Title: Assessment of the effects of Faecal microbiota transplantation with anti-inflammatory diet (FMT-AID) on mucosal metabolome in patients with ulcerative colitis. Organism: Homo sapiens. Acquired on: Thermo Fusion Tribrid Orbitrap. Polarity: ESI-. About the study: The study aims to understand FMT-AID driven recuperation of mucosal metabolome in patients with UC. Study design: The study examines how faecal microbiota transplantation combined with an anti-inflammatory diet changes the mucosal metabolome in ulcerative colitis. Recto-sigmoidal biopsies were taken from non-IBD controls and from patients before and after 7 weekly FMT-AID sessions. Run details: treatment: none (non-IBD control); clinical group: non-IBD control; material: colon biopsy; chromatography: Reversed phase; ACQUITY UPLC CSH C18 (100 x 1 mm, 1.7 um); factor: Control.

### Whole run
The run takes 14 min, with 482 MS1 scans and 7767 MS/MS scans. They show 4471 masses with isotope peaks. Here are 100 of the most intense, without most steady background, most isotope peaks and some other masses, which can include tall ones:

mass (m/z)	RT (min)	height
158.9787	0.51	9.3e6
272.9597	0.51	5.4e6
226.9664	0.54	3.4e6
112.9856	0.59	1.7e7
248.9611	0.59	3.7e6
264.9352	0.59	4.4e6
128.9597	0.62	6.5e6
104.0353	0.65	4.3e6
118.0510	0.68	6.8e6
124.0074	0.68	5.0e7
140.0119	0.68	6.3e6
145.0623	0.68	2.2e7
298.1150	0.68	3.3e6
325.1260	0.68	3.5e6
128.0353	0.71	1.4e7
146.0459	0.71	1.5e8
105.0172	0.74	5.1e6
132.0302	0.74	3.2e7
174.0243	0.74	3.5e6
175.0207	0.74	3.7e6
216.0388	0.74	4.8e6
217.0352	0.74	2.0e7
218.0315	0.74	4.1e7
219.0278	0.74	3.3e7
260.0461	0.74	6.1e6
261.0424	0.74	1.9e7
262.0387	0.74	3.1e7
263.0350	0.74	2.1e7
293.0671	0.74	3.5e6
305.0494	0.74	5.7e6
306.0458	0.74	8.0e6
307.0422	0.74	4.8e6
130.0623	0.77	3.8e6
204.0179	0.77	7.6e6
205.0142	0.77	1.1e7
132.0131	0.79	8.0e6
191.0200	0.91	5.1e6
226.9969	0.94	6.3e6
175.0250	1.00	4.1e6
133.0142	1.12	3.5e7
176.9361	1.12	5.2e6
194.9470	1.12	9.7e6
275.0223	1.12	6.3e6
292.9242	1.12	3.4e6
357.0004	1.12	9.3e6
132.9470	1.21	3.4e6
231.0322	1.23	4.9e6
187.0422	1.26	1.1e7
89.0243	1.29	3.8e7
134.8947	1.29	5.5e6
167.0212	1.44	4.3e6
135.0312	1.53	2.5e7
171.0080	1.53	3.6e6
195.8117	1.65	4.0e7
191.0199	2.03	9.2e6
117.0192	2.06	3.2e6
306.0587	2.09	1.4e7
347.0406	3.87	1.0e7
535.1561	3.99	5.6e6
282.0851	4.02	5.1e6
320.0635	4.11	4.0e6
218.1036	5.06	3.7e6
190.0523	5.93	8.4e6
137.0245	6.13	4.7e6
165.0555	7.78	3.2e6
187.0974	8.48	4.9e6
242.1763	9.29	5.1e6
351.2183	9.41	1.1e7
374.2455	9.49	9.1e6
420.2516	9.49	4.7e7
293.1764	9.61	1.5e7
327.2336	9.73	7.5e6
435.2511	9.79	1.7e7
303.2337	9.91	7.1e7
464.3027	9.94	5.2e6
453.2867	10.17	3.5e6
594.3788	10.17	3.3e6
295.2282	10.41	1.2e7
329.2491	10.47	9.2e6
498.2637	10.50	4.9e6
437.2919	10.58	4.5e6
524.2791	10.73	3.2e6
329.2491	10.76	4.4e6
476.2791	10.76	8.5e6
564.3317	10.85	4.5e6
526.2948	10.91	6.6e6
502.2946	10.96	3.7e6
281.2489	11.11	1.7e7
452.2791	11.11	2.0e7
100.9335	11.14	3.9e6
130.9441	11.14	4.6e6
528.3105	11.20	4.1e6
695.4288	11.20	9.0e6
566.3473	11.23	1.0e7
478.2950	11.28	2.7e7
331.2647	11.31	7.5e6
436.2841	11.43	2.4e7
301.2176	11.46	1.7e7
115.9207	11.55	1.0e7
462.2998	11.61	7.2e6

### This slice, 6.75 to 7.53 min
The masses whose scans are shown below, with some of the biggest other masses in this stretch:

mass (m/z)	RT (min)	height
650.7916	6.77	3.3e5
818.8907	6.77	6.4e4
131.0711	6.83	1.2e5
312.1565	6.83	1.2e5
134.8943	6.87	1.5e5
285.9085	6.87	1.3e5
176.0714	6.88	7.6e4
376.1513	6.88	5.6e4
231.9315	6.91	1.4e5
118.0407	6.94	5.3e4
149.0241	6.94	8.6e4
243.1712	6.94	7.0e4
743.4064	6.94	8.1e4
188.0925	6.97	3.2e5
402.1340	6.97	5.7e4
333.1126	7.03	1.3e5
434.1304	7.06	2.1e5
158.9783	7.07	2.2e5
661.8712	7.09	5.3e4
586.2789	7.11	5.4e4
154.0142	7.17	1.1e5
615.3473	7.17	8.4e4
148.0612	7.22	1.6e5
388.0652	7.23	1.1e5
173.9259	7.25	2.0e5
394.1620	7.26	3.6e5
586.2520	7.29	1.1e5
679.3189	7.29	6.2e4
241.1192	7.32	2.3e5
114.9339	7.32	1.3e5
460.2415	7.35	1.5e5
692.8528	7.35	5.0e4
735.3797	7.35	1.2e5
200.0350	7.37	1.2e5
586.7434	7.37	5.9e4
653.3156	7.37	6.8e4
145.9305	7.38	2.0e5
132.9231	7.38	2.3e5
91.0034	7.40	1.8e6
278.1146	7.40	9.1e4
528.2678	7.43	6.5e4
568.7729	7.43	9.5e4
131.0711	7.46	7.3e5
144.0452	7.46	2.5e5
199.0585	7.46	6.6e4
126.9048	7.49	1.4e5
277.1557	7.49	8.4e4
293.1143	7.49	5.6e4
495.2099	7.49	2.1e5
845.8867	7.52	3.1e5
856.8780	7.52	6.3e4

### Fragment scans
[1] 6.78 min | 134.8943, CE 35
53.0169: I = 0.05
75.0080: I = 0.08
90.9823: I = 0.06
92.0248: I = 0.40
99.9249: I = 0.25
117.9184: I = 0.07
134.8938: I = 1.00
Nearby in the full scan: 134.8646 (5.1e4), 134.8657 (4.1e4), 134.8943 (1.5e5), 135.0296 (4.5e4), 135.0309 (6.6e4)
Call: Reads as inorganic or metal-containing ion. This scan alone may not settle the call. The spectrum may be mixed.

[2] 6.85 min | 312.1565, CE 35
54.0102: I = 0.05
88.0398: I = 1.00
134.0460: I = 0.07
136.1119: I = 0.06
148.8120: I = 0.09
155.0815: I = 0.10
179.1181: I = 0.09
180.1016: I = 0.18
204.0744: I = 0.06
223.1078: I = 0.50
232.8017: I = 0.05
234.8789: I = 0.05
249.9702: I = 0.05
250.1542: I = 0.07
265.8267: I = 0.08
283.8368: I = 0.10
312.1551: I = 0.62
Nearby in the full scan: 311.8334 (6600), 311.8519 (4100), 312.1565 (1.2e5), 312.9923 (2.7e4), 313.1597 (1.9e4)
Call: Ion formula C14H22N3O5-; adduct and structure open.
Peak formulas, by exact mass: 88.0398 C3H6NO2-; 134.0460 C4H8NO4-; 136.1119 C9H14N-; 155.0815 C7H11N2O2-; 179.1181 C10H15N2O-; 180.1016 C10H14NO2-; 223.1078 C11H15N2O3- (loss of C3H7NO2); 250.1542 C13H20N3O2- (loss of CH2O3); 312.1551 precursor

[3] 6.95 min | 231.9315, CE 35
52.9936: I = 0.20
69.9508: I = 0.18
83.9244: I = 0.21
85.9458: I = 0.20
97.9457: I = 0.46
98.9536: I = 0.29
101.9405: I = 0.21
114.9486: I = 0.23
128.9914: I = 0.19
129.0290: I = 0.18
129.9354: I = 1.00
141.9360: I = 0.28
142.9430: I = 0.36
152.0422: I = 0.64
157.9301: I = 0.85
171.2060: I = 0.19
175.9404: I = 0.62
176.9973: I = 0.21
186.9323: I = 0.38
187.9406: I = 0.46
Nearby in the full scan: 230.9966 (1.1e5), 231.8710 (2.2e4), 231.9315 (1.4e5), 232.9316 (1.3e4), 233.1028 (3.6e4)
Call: Reads as inorganic or metal-containing ion.

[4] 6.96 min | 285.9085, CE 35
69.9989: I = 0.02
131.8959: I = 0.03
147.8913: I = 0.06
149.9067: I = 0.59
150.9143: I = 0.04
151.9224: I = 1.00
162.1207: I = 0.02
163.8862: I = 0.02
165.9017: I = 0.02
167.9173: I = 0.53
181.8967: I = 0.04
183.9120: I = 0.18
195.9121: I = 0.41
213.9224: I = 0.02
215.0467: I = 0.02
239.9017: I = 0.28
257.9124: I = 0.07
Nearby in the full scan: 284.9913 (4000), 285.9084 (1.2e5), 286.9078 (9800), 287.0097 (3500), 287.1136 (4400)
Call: Reads as inorganic or metal-containing ion.

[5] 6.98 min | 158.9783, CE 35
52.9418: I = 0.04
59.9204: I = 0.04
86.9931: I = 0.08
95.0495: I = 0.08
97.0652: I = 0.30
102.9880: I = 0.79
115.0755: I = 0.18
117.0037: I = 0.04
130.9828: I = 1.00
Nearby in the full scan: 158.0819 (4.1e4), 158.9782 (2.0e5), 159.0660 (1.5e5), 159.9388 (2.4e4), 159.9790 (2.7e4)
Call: Reads as magnesium adduct ion (MgC3H3O6-).

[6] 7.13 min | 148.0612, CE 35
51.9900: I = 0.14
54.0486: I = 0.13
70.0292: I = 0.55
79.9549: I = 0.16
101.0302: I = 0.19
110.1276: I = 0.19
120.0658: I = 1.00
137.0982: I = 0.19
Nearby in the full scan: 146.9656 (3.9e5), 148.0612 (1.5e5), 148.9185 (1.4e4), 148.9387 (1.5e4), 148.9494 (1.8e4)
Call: Best ion formula, uncertain: C5H10NO4-. This scan alone may not settle the call.
Peak formulas, by exact mass: 70.0292 C3H4NO- (loss of C2H6O3); 120.0658 C4H10NO3- (loss of CO)

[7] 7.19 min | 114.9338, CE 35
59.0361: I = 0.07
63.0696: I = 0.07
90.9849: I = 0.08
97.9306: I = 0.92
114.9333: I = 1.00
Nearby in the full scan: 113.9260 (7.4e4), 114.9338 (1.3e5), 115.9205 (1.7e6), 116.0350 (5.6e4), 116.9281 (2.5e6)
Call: Reads as inorganic or metal-containing ion.

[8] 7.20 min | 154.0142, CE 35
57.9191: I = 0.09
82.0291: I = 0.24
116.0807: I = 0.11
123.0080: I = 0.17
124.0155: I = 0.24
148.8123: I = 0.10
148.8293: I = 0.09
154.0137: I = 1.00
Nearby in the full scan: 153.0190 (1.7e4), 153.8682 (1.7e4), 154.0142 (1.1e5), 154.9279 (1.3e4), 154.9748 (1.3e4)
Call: Ion C6H4NO4-, likely [M-H]- of C6H5NO4; structure open.

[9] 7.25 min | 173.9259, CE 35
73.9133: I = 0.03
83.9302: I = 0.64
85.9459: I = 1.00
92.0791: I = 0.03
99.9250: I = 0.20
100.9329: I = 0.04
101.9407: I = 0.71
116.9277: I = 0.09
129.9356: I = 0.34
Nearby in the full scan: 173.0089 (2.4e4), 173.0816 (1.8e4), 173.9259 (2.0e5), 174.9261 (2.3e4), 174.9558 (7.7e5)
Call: Reads as inorganic or metal-containing ion.

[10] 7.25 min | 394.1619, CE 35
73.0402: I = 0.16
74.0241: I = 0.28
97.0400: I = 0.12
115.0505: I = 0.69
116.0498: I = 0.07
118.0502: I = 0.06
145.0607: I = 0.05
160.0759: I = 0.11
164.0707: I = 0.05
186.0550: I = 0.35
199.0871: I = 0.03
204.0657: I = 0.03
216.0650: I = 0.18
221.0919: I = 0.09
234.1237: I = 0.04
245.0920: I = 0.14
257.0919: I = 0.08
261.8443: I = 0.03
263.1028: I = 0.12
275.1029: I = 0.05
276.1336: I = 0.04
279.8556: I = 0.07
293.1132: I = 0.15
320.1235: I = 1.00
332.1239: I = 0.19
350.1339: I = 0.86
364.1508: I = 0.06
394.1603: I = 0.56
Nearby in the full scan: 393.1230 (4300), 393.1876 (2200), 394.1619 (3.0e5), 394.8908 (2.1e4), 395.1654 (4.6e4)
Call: Ion formula C18H24N3O7-; adduct and structure open. Likely class: Polypeptides.
Peak formulas, by exact mass: 73.0402 C2H5N2O-; 74.0241 C2H4NO2-; 97.0400 C4H5N2O-; 115.0505 C4H7N2O2-; 116.0498 C8H6N-; 118.0502 C4H8NO3-; 145.0607 C5H9N2O3-; 160.0759 C10H10NO-; 164.0707 C9H10NO2-; 186.0550 C11H8NO2-; 216.0650 C12H10NO3-; 221.0919 C11H13N2O3-; 245.0920 C13H13N2O3-; 257.0919 C14H13N2O3-; 263.1028 C13H15N2O4-; 275.1029 C14H15N2O4-; 293.1132 C14H17N2O5-; 320.1235 C15H18N3O5- (loss of C3H6O2); 332.1239 C16H18N3O5- (loss of C2H6O2); 350.1339 C16H20N3O6- (loss of C2H4O); 394.1603 precursor

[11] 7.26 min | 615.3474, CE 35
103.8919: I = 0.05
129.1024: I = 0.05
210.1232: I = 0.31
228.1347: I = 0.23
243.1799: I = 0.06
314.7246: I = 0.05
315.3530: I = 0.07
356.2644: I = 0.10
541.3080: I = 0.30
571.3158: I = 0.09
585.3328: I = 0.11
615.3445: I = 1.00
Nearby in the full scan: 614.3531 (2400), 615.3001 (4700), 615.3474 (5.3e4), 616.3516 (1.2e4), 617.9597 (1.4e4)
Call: Ion formula C26H47N8O9-; adduct and structure open. Likely class: Carboxylic acids and derivatives.
Peak formulas, by exact mass: 129.1024 C6H13N2O-; 210.1232 C10H16N3O2-; 228.1347 C10H18N3O3-; 356.2644 C17H34N5O3-; 541.3080 C23H41N8O7- (loss of C3H6O2); 571.3158 C24H43N8O8- (loss of C2H4O); 585.3328 C25H45N8O8- (loss of CH2O); 615.3445 precursor

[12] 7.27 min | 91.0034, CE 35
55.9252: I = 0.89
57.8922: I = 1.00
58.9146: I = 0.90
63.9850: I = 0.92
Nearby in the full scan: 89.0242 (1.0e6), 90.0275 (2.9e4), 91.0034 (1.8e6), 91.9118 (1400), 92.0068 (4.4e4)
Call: Reads as inorganic or metal-containing ion.

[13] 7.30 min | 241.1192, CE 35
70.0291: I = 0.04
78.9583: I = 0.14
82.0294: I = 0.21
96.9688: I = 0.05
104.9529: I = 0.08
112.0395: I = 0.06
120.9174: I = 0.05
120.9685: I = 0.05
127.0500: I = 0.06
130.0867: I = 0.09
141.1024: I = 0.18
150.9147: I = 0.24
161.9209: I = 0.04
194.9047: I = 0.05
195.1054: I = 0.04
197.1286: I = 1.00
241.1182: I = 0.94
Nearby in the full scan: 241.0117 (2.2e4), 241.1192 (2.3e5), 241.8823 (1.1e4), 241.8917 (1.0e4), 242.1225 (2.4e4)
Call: Ion C11H17N2O4-, likely [M-H]- of C11H18N2O4; structure open. Likely class: Carboxylic acids and derivatives.
Peak formulas, by exact mass: 82.0294 C4H4NO-; 112.0395 C5H6NO2-; 127.0500 C5H7N2O2-; 130.0867 C6H12NO2-; 141.1024 C7H13N2O-; 197.1286 C10H17N2O2- (loss of CO2); 241.1182 precursor
Possible structures for C11H18N2O4 [M-H]- (probability): Pyroglutamylleucine, CC(C)CC(NC(=O)C1CCC(=O)N1)C(=O)O (0.35); PyroglutamylIsoleucine, CCC(C)C(NC(=O)C1CCC(=O)N1)C(=O)O (0.05); none of these (0.60)

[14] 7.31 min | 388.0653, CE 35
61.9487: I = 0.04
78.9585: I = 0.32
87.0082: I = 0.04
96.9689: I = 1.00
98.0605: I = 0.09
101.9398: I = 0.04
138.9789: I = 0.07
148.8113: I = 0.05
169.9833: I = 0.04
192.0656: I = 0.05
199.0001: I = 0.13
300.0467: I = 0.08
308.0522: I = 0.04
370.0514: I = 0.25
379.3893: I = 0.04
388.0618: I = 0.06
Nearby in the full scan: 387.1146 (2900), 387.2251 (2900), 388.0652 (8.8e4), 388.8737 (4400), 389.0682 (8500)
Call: Ion formula C11H19NO12P-; adduct and structure open. Likely class: Organooxygen compounds.
Peak formulas, by exact mass: 78.9585 O3P-; 87.0082 C3H3O3-; 96.9689 H2O4P-; 98.0605 C5H8NO-; 138.9789 C2H4O5P-; 192.0656 C10H10NO3-; 199.0001 C4H8O7P-; 300.0467 C8H15NO9P- (loss of C3H4O3); 308.0522 C10H15NO8P- (loss of CH4O4); 370.0514 C11H17NO11P- (loss of H2O); 388.0618 precursor

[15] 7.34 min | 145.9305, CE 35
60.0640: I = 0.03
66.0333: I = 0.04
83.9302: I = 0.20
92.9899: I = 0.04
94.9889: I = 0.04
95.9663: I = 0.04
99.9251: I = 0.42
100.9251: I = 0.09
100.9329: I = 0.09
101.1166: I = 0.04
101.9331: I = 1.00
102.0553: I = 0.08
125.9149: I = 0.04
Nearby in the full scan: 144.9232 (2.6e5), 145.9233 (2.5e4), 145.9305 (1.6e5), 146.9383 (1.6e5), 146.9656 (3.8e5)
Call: Reads as inorganic or metal-containing ion.

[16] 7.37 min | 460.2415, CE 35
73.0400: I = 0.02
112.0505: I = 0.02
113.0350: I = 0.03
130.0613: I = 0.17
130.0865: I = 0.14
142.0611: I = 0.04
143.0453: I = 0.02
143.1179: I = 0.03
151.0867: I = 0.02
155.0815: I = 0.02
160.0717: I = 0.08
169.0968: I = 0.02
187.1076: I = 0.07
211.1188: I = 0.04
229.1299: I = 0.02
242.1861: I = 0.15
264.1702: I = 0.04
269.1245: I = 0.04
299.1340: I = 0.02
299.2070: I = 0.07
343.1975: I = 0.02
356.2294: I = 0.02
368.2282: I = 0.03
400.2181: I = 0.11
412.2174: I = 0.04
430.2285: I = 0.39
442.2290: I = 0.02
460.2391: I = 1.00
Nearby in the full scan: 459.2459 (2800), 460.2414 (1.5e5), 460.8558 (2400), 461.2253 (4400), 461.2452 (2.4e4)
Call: Ion formula C19H34N5O8-; adduct and structure open. Likely class: Polypeptides.
Peak formulas, by exact mass: 73.0400 C2H5N2O-; 112.0505 C4H6N3O-; 113.0350 C4H5N2O2-; 130.0613 C4H8N3O2-; 130.0865 C6H12NO2-; 142.0611 C5H8N3O2-; 143.0453 C5H7N2O3-; 143.1179 C7H15N2O-; 151.0867 C8H11N2O-; 155.0815 C7H11N2O2-; 160.0717 C5H10N3O3-; 169.0968 C8H13N2O2-; 187.1076 C8H15N2O3-; 211.1188 C9H15N4O2-; 229.1299 C9H17N4O3-; 242.1861 C12H24N3O2-; 264.1702 C14H22N3O2-; 269.1245 C11H17N4O4-; 299.1340 C12H19N4O5-; 299.2070 C14H27N4O3-; 343.1975 C15H27N4O5-; 400.2181 C17H30N5O6- (loss of C2H4O2); 412.2174 C18H30N5O6- (loss of CH4O2); 430.2285 C18H32N5O7- (loss of CH2O); 442.2290 C19H32N5O7- (loss of H2O); 460.2391 precursor

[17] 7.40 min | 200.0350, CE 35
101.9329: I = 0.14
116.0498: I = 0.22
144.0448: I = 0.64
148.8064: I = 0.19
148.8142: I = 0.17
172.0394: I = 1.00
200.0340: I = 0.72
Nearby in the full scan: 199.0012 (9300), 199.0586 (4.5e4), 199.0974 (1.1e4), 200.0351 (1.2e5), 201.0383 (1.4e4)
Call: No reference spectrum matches. Formula: undetermined. Neutral losses: CO to 172.0394.

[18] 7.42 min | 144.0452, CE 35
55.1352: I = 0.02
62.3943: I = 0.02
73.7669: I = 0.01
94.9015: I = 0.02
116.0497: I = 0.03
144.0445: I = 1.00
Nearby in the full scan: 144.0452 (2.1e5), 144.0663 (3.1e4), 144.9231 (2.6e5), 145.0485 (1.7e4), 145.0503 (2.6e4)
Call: Ion formula C9H6NO-; adduct and structure open. This scan alone may not settle the call.

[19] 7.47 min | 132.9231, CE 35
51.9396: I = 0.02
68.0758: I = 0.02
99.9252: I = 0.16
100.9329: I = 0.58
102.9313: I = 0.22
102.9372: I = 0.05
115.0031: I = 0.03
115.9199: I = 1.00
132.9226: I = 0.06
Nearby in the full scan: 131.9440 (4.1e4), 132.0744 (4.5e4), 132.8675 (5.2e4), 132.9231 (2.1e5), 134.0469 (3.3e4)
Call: Reads as inorganic or metal-containing ion.

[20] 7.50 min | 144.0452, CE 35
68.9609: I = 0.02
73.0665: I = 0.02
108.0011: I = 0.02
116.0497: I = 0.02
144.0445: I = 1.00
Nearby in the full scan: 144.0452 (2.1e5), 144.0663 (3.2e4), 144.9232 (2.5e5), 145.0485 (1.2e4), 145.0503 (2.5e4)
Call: Ion formula C9H6NO-; adduct and structure open. This scan alone may not settle the call.

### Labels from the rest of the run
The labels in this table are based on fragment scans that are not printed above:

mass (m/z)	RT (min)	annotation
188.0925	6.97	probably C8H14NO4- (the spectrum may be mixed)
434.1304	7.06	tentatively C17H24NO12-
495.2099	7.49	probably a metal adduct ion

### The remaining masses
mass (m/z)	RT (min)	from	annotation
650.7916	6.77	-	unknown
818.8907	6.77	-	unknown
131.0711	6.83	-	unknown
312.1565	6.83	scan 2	C14H22N3O5-
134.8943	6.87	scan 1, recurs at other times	probably an inorganic or metal-containing ion (perhaps background, or a peak's tail)
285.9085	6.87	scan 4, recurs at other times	probably an inorganic or metal-containing ion (perhaps background, or a peak's tail)
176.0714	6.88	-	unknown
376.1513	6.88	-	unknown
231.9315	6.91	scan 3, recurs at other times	probably an inorganic or metal-containing ion (perhaps background, or a peak's tail)
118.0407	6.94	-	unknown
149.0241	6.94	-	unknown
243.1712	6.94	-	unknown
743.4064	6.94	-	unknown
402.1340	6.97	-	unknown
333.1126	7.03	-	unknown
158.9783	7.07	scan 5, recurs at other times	probably a magnesium adduct ion (perhaps background, or a peak's tail)
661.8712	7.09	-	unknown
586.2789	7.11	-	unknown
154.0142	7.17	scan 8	probably C6H5NO4 [M-H]-
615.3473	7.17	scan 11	C26H47N8O9-
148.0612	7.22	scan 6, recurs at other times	tentatively C5H10NO4- (perhaps background, or a peak's tail)
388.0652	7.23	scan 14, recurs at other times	C11H19NO12P- (perhaps background, or a peak's tail)
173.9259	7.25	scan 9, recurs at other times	probably an inorganic or metal-containing ion (perhaps background, or a peak's tail)
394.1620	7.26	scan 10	C18H24N3O7-
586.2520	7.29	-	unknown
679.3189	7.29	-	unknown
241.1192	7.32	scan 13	probably C11H18N2O4 [M-H]-
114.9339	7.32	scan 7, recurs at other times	probably an inorganic or metal-containing ion (perhaps background, or a peak's tail)
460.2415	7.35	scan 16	C19H34N5O8-
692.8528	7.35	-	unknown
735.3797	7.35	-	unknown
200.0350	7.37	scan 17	unknown
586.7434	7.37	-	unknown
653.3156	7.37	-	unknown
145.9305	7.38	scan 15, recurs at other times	probably an inorganic or metal-containing ion (perhaps background, or a peak's tail)
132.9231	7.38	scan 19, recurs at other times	probably an inorganic or metal-containing ion (perhaps background, or a peak's tail)
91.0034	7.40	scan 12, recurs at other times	probably an inorganic or metal-containing ion (perhaps background, or a peak's tail)
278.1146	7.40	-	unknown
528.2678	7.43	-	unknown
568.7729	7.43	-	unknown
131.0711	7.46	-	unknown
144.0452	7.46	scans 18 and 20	probably C9H6NO-
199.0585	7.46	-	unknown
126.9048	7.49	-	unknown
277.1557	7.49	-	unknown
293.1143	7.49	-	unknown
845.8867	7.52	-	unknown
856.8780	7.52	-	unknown